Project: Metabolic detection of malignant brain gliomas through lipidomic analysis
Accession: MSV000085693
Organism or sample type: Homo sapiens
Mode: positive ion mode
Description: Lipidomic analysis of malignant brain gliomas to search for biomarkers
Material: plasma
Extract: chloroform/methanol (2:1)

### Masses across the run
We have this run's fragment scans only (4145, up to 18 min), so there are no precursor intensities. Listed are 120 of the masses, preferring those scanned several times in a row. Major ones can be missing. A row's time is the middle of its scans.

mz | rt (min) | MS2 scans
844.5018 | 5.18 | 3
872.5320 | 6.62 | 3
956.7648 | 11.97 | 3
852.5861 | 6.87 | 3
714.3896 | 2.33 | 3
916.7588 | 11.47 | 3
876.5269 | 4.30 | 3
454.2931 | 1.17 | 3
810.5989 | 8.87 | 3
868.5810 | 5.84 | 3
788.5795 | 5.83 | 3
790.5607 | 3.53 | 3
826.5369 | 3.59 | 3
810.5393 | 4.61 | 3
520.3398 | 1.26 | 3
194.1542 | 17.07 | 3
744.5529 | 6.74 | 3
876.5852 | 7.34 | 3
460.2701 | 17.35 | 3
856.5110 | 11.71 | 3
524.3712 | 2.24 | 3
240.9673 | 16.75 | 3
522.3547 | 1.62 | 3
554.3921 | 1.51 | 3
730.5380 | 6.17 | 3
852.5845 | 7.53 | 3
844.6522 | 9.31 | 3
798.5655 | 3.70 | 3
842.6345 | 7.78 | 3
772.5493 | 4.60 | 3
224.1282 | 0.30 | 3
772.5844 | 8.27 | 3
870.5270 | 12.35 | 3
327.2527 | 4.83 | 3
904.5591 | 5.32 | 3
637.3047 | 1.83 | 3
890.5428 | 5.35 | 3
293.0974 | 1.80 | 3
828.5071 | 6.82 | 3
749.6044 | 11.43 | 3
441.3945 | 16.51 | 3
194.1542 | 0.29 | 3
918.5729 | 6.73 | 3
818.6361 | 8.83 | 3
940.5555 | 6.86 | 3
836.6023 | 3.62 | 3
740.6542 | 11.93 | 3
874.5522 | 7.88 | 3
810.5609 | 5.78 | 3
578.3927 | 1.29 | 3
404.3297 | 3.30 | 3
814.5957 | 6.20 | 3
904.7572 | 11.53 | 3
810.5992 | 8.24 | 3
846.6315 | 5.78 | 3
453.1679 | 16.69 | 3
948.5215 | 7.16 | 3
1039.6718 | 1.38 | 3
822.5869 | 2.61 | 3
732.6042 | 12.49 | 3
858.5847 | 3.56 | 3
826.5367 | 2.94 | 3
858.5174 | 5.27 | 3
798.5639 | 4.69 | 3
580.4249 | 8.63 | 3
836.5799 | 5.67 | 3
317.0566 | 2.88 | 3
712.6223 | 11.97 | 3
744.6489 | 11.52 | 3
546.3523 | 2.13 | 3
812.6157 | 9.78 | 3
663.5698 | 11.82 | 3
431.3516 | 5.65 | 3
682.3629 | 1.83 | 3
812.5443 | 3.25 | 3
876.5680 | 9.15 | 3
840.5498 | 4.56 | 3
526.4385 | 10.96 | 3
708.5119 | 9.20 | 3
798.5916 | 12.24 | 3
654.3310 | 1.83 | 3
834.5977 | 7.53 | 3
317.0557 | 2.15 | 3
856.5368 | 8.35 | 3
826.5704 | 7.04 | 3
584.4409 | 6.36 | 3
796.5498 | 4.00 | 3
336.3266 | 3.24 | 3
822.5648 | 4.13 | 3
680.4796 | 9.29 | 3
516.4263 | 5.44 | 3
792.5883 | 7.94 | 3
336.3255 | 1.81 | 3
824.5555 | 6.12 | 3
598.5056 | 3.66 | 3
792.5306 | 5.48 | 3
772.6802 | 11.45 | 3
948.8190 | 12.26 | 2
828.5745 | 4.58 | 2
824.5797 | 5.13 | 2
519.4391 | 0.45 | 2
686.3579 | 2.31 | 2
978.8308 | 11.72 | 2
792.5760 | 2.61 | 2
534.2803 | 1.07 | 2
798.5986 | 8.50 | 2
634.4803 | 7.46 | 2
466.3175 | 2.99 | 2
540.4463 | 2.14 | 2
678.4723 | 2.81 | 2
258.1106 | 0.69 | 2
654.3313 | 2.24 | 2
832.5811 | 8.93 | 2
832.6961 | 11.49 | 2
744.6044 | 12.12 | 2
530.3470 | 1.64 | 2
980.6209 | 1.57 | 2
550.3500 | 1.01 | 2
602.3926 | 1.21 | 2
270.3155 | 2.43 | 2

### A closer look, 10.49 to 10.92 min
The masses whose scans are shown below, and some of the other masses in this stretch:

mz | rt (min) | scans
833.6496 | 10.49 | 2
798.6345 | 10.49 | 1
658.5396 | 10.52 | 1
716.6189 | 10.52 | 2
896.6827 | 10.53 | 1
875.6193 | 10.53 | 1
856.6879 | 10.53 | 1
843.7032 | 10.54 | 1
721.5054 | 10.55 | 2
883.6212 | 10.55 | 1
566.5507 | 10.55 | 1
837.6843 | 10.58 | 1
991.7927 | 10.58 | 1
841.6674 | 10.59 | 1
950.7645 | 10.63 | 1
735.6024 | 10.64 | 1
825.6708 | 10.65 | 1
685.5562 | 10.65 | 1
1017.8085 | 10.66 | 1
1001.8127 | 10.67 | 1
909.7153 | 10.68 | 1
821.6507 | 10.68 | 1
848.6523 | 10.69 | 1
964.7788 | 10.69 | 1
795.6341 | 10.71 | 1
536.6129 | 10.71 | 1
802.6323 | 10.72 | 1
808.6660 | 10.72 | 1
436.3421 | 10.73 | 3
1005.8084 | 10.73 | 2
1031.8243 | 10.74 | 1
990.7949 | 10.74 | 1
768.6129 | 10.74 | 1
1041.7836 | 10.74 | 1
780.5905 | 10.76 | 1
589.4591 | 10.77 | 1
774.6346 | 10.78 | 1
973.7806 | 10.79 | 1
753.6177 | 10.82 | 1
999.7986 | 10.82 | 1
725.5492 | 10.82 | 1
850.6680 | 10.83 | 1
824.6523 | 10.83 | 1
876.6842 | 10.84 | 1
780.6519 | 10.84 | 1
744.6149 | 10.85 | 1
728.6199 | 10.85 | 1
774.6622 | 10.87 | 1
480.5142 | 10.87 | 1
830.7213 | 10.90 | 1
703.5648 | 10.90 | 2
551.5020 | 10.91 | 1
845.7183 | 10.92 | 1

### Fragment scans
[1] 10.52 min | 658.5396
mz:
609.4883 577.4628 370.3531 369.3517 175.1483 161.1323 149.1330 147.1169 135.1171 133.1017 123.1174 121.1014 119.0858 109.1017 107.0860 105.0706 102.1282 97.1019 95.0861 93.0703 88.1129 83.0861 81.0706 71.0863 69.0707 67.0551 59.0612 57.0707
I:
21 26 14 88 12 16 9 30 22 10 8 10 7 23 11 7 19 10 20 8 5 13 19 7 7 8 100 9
Likely formula C41H68O5 ([M+NH4]+, ion C41H72NO5+). (p = 0.94).
Peak assignments:
  57.0707 C4H9+
  67.0551 C5H7+
  69.0707 C5H9+
  71.0863 C5H11+
  81.0706 C6H9+
  83.0861 C6H11+
  93.0703 C7H9+
  95.0861 C7H11+
  97.1019 C7H13+
  105.0706 C8H9+
  107.0860 C8H11+
  109.1017 C8H13+
  119.0858 C9H11+
  121.1014 C9H13+
  123.1174 C9H15+
  133.1017 C10H13+
  135.1171 C10H15+
  147.1169 C11H15+
  149.1330 C11H17+
  161.1323 C12H17+
  175.1483 C13H19+
  369.3517 C27H45+
  577.4628 C39H61O3+
  609.4883 C40H65O4+

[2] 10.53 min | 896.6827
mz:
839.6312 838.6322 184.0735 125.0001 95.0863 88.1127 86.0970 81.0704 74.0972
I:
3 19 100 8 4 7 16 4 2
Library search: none. No confident formula. Low-mass fragments fit 88.1127 C5H14N+, 86.0970 C5H12N+.

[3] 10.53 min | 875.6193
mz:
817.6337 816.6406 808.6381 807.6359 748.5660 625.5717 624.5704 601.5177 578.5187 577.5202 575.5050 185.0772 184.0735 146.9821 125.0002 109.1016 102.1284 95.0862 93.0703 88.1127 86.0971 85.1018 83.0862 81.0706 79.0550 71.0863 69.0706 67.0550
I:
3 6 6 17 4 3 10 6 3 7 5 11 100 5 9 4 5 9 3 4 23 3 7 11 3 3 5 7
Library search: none. No confident formula. Low-mass fragments fit 95.0862 C7H11+, 86.0971 C5H12N+, 83.0862 C6H11+, 81.0706 C6H9+, 67.0550 C5H7+.

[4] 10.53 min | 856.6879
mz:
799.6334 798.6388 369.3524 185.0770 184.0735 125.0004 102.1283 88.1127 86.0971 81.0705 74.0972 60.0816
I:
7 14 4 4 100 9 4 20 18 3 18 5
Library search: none. No confident formula. Low-mass fragments fit 88.1127 C5H14N+, 86.0971 C5H12N+, 74.0972 C4H12N+.

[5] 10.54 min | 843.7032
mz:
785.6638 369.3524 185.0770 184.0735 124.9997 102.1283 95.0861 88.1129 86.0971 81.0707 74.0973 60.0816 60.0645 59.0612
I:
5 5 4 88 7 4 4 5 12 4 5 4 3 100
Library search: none. No confident formula. Low-mass fragments fit 88.1129 C5H14N+, 86.0971 C5H12N+, 59.0612 C2H7N2+.

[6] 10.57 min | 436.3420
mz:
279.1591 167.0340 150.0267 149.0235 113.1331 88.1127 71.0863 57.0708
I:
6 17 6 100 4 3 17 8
Likely formula C26H42O4 ([M+NH4]+, ion C26H46NO4+). (p = 0.93).
Chance of each structure for C26H42O4 [M+NH4]+:
  Dinonyl phthalate, CCCCCCCCCOC(=O)c1ccccc1C(=O)OCCCCCCCCC, p=11%
  Octyl decyl phthalate, CCCCCCCCCCOC(=O)c1ccccc1C(=O)OCCCCCCCC, p=5%
  1-O-heptyl 2-O-undecyl benzene-1,2-dicarboxylate, CCCCCCCCCCCOC(=O)c1ccccc1C(=O)OCCCCCCC, p=4%
  bis(2-ethylheptyl) benzene-1,2-dicarboxylate, CCCCCC(CC)COC(=O)c1ccccc1C(=O)OCC(CC)CCCCC, p=3%
  other, p=77%
Peak assignments:
  57.0708 C4H9+
  71.0863 C5H11+
  149.0235 C8H5O3+
  167.0340 C8H7O4+
  279.1591 C16H23O4+

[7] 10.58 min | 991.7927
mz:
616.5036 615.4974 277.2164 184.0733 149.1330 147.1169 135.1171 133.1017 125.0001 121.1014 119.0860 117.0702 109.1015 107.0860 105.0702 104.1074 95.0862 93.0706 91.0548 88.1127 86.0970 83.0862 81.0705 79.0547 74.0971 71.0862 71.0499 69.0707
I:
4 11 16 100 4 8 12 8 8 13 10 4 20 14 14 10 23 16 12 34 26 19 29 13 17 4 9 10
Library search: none. No confident formula. Low-mass fragments fit 147.1169 C11H15+, 135.1171 C10H15+, 133.1017 C10H13+, 121.1014 C9H13+, 119.0860 C9H11+, 109.1015 C8H13+, 107.0860 C8H11+, 105.0702 C8H9+, 104.1074 C5H14NO+, 95.0862 C7H11+, 93.0706 C7H9+, 91.0548 C7H7+, 88.1127 C5H14N+, 86.0970 C5H12N+, 83.0862 C6H11+, 81.0705 C6H9+, 79.0547 C6H7+, 74.0971 C4H12N+, 71.0499 C4H7O+, 69.0707 C5H9+.

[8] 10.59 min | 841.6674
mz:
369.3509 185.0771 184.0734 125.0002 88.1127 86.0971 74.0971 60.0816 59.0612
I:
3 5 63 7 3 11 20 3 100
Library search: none. No confident formula. Low-mass fragments fit 86.0971 C5H12N+, 74.0971 C4H12N+, 59.0612 C2H7N2+.

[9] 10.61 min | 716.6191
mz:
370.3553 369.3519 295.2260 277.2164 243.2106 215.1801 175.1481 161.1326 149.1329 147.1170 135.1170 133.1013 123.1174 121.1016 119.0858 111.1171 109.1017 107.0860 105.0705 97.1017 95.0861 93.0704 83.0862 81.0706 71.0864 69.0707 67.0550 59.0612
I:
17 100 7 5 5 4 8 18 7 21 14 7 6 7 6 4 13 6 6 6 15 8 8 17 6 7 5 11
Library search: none. No confident formula. Low-mass fragments fit 161.1326 C12H17+, 149.1329 C11H17+, 147.1170 C11H15+, 135.1170 C10H15+, 133.1013 C10H13+, 123.1174 C9H15+, 121.1016 C9H13+, 119.0858 C9H11+, 109.1017 C8H13+, 107.0860 C8H11+, 105.0705 C8H9+, 97.1017 C7H13+, 95.0861 C7H11+, 93.0704 C7H9+, 83.0862 C6H11+, 81.0706 C6H9+, 71.0864 C5H11+, 69.0707 C5H9+, 67.0550 C5H7+, 59.0612 C2H7N2+.

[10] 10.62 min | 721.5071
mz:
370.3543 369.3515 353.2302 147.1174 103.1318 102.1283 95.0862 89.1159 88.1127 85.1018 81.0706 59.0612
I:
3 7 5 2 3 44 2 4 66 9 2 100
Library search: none. No confident formula. Low-mass fragments fit 102.1283 C6H16N+, 88.1127 C5H14N+, 85.1018 C6H13+, 59.0612 C2H7N2+.

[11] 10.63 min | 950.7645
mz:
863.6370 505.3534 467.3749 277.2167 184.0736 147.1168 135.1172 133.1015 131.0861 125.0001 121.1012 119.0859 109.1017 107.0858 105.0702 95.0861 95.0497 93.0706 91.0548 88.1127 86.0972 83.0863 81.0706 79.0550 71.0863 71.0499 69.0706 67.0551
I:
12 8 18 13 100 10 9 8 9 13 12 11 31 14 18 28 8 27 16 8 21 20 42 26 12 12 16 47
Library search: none. No confident formula. Low-mass fragments fit 147.1168 C11H15+, 135.1172 C10H15+, 133.1015 C10H13+, 131.0861 C10H11+, 121.1012 C9H13+, 119.0859 C9H11+, 109.1017 C8H13+, 107.0858 C8H11+, 105.0702 C8H9+, 95.0861 C7H11+, 93.0706 C7H9+, 91.0548 C7H7+, 88.1127 C5H14N+, 86.0972 C5H12N+, 83.0863 C6H11+, 81.0706 C6H9+, 79.0550 C6H7+, 71.0863 C5H11+, 71.0499 C4H7O+, 69.0706 C5H9+, 67.0551 C5H7+. Possible markers: 91.0548 (benzyl or tropylium).

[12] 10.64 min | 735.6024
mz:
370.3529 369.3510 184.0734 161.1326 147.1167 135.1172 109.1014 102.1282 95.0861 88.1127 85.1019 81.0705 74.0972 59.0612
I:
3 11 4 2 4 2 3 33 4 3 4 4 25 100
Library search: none. Formula candidates: C40H84N2O7P+ 0.09. Low-mass fragments fit 102.1282 C6H16N+, 74.0972 C4H12N+, 59.0612 C2H7N2+.

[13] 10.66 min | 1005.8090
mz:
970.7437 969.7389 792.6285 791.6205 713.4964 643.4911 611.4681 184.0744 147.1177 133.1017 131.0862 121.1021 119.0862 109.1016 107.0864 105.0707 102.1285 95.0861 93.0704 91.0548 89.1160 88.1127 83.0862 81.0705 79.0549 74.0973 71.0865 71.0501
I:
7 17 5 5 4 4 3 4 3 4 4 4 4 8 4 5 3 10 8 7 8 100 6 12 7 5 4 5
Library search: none. No confident formula. Low-mass fragments fit 109.1016 C8H13+, 95.0861 C7H11+, 93.0704 C7H9+, 91.0548 C7H7+, 88.1127 C5H14N+, 83.0862 C6H11+, 81.0705 C6H9+, 79.0549 C6H7+, 74.0973 C4H12N+.

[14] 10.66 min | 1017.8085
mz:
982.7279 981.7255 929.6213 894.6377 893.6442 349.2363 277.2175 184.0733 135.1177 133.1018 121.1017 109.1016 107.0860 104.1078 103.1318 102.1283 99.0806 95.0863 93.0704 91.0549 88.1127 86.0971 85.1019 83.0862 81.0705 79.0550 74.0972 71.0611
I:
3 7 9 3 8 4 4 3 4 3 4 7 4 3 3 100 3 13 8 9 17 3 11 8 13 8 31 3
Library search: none. No confident formula. Low-mass fragments fit 109.1016 C8H13+, 102.1283 C6H16N+, 95.0863 C7H11+, 93.0704 C7H9+, 91.0549 C7H7+, 88.1127 C5H14N+, 85.1019 C6H13+, 83.0862 C6H11+, 81.0705 C6H9+, 79.0550 C6H7+, 74.0972 C4H12N+.

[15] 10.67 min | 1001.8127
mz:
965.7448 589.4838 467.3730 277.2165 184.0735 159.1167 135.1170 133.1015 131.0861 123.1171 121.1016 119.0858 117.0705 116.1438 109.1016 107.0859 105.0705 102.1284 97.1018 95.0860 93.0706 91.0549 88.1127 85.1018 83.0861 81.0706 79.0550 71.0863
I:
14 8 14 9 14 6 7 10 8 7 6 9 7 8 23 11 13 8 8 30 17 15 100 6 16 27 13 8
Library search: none. No confident formula. Low-mass fragments fit 159.1167 C12H15+, 135.1170 C10H15+, 133.1015 C10H13+, 131.0861 C10H11+, 123.1171 C9H15+, 121.1016 C9H13+, 119.0858 C9H11+, 117.0705 C9H9+, 116.1438 C7H18N+, 109.1016 C8H13+, 107.0859 C8H11+, 105.0705 C8H9+, 102.1284 C6H16N+, 97.1018 C7H13+, 95.0860 C7H11+, 93.0706 C7H9+, 91.0549 C7H7+, 88.1127 C5H14N+, 85.1018 C6H13+, 83.0861 C6H11+, 81.0706 C6H9+, 79.0550 C6H7+, 71.0863 C5H11+.

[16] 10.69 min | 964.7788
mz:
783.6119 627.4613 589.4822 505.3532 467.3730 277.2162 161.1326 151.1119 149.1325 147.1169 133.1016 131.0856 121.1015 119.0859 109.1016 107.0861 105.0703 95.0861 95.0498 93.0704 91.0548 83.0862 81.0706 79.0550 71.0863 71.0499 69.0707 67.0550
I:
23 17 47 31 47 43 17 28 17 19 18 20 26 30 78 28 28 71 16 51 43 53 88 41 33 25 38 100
Ion formula probably C57H106NO10+.
Peak assignments:
  67.0550 C5H7+
  69.0707 C5H9+
  71.0499 C4H7O+
  71.0863 C5H11+
  79.0550 C6H7+
  81.0706 C6H9+
  83.0862 C6H11+
  91.0548 C7H7+
  93.0704 C7H9+
  95.0498 C6H7O+
  95.0861 C7H11+
  105.0703 C8H9+
  107.0861 C8H11+
  109.1016 C8H13+
  119.0859 C9H11+
  121.1015 C9H13+
  131.0856 C10H11+
  133.1016 C10H13+
  147.1169 C11H15+
  149.1325 C11H17+
  151.1119 C10H15O+
  161.1326 C12H17+
  277.2162 C18H29O2+
  467.3730 C28H51O5+
  505.3532 C30H49O6+
  589.4822 C37H65O5+

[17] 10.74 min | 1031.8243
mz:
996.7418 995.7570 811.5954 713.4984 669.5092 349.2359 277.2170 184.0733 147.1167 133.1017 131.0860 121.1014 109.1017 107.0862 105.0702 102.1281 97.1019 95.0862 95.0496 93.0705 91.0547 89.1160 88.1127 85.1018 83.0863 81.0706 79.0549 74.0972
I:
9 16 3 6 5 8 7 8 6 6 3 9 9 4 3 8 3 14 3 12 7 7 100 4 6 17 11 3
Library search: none. No confident formula. Low-mass fragments fit 147.1167 C11H15+, 133.1017 C10H13+, 121.1014 C9H13+, 109.1017 C8H13+, 102.1281 C6H16N+, 95.0862 C7H11+, 93.0705 C7H9+, 91.0547 C7H7+, 88.1127 C5H14N+, 83.0863 C6H11+, 81.0706 C6H9+, 79.0549 C6H7+.

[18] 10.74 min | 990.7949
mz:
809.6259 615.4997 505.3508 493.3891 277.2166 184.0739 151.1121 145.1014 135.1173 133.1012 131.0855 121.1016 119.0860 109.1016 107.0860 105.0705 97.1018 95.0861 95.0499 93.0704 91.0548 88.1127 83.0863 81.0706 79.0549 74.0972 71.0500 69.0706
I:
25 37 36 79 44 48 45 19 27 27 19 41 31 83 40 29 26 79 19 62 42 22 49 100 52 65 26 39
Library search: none. No confident formula. Low-mass fragments fit 145.1014 C11H13+, 135.1173 C10H15+, 133.1012 C10H13+, 131.0855 C10H11+, 121.1016 C9H13+, 119.0860 C9H11+, 109.1016 C8H13+, 107.0860 C8H11+, 105.0705 C8H9+, 97.1018 C7H13+, 95.0861 C7H11+, 95.0499 C6H7O+, 93.0704 C7H9+, 91.0548 C7H7+, 88.1127 C5H14N+, 83.0863 C6H11+, 81.0706 C6H9+, 79.0549 C6H7+, 74.0972 C4H12N+, 71.0500 C4H7O+, 69.0706 C5H9+. Possible markers: 91.0548 (benzyl or tropylium).

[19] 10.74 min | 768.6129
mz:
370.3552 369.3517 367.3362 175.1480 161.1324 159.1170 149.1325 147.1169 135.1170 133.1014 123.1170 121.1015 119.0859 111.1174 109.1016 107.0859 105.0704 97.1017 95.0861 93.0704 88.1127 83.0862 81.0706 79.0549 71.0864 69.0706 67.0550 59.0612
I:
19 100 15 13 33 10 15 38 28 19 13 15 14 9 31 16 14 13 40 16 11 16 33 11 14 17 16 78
Ion formula probably C48H82NO6+. (p = 0.54).
Peak assignments:
  67.0550 C5H7+
  69.0706 C5H9+
  71.0864 C5H11+
  79.0549 C6H7+
  81.0706 C6H9+
  83.0862 C6H11+
  93.0704 C7H9+
  95.0861 C7H11+
  97.1017 C7H13+
  105.0704 C8H9+
  107.0859 C8H11+
  109.1016 C8H13+
  111.1174 C8H15+
  119.0859 C9H11+
  121.1015 C9H13+
  123.1170 C9H15+
  133.1014 C10H13+
  135.1170 C10H15+
  147.1169 C11H15+
  149.1325 C11H17+
  159.1170 C12H15+
  161.1324 C12H17+
  175.1480 C13H19+
  367.3362 C27H43+
  369.3517 C27H45+

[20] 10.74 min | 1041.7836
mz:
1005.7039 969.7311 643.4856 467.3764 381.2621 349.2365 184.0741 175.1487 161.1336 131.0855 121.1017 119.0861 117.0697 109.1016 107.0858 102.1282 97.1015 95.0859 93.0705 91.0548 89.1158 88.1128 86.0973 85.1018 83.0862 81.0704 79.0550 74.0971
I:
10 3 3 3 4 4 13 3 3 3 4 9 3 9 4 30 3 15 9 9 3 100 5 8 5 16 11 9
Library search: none. No confident formula. Low-mass fragments fit 119.0861 C9H11+, 109.1016 C8H13+, 102.1282 C6H16N+, 95.0859 C7H11+, 93.0705 C7H9+, 91.0548 C7H7+, 88.1128 C5H14N+, 85.1018 C6H13+, 81.0704 C6H9+, 79.0550 C6H7+, 74.0971 C4H12N+.

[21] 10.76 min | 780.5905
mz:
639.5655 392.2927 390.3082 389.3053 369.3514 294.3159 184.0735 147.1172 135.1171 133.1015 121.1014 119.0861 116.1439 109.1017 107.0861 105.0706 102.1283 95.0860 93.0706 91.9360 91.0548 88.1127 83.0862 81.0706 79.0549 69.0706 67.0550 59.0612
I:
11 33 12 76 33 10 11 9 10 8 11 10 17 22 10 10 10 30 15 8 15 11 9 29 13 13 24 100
Composition C45H83NO7P+; not identified further. (p = 0.94).
Peak assignments:
  67.0550 C5H7+
  69.0706 C5H9+
  79.0549 C6H7+
  81.0706 C6H9+
  83.0862 C6H11+
  88.1127 C5H14N+
  91.0548 C7H7+
  93.0706 C7H9+
  95.0860 C7H11+
  102.1283 C6H16N+
  105.0706 C8H9+
  107.0861 C8H11+
  109.1017 C8H13+
  116.1439 C7H18N+
  119.0861 C9H11+
  121.1014 C9H13+
  133.1015 C10H13+
  135.1171 C10H15+
  147.1172 C11H15+
  294.3159 C20H40N+
  369.3514 C27H45+
  389.3053 C25H41O3+
  392.2927 C20H43NO4P+

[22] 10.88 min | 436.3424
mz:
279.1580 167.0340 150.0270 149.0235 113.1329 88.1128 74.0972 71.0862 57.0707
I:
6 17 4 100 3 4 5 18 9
Likely formula C26H42O4 ([M+NH4]+, ion C26H46NO4+). (p = 0.96).
Peak assignments:
  57.0707 C4H9+
  71.0862 C5H11+
  149.0235 C8H5O3+
  167.0340 C8H7O4+

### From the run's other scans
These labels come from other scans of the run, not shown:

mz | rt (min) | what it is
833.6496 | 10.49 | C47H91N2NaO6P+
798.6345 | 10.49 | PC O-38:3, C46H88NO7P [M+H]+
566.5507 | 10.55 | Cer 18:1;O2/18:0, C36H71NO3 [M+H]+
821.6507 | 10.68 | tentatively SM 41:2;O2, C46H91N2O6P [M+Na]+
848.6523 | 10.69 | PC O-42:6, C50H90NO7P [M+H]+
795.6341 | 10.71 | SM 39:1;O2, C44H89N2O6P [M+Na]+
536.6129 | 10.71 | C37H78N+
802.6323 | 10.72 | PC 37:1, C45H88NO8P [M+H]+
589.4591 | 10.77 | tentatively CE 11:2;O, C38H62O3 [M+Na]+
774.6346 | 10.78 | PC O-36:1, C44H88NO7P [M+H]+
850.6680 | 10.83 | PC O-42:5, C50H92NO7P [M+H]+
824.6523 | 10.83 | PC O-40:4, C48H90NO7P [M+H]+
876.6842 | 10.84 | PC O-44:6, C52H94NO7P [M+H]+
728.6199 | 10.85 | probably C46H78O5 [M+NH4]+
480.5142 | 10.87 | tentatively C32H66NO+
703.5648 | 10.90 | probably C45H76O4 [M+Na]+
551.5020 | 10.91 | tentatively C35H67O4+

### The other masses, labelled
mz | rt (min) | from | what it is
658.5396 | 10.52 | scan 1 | probably C41H68O5 [M+NH4]+
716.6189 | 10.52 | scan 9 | unknown
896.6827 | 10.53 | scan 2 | unknown
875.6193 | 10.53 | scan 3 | unknown
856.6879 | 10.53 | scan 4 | unknown
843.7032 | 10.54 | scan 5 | unknown
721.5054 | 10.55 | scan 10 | unknown
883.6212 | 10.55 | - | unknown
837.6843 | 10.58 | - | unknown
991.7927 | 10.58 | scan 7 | unknown
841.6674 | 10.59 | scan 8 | unknown
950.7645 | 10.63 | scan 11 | unknown
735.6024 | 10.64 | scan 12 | unknown
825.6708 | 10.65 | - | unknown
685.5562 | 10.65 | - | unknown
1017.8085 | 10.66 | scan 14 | unknown
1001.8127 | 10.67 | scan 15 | unknown
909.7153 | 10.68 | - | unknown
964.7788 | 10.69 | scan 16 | tentatively C57H106NO10+
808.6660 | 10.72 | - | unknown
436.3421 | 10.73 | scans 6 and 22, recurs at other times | probably C26H42O4 [M+NH4]+ (perhaps background, or a peak's tail)
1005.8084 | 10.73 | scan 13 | unknown
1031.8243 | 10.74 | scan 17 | unknown
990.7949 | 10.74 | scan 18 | unknown
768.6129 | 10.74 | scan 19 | tentatively C48H82NO6+
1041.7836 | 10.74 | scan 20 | unknown
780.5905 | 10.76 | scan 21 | C45H83NO7P+
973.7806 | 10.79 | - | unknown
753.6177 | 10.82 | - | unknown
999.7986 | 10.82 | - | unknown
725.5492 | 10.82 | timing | probably [M+2Na-H]+ of the molecule that gives 703.5648 (C45H76O4)
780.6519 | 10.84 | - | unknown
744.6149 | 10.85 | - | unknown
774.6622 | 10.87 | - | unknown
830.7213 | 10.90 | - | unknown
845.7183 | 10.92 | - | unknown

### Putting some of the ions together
- At 10.90 min, 2 masses probably come from one molecule, C45H76O4: 703.5648 [M+Na]+ and 725.5492 [M+2Na-H]+.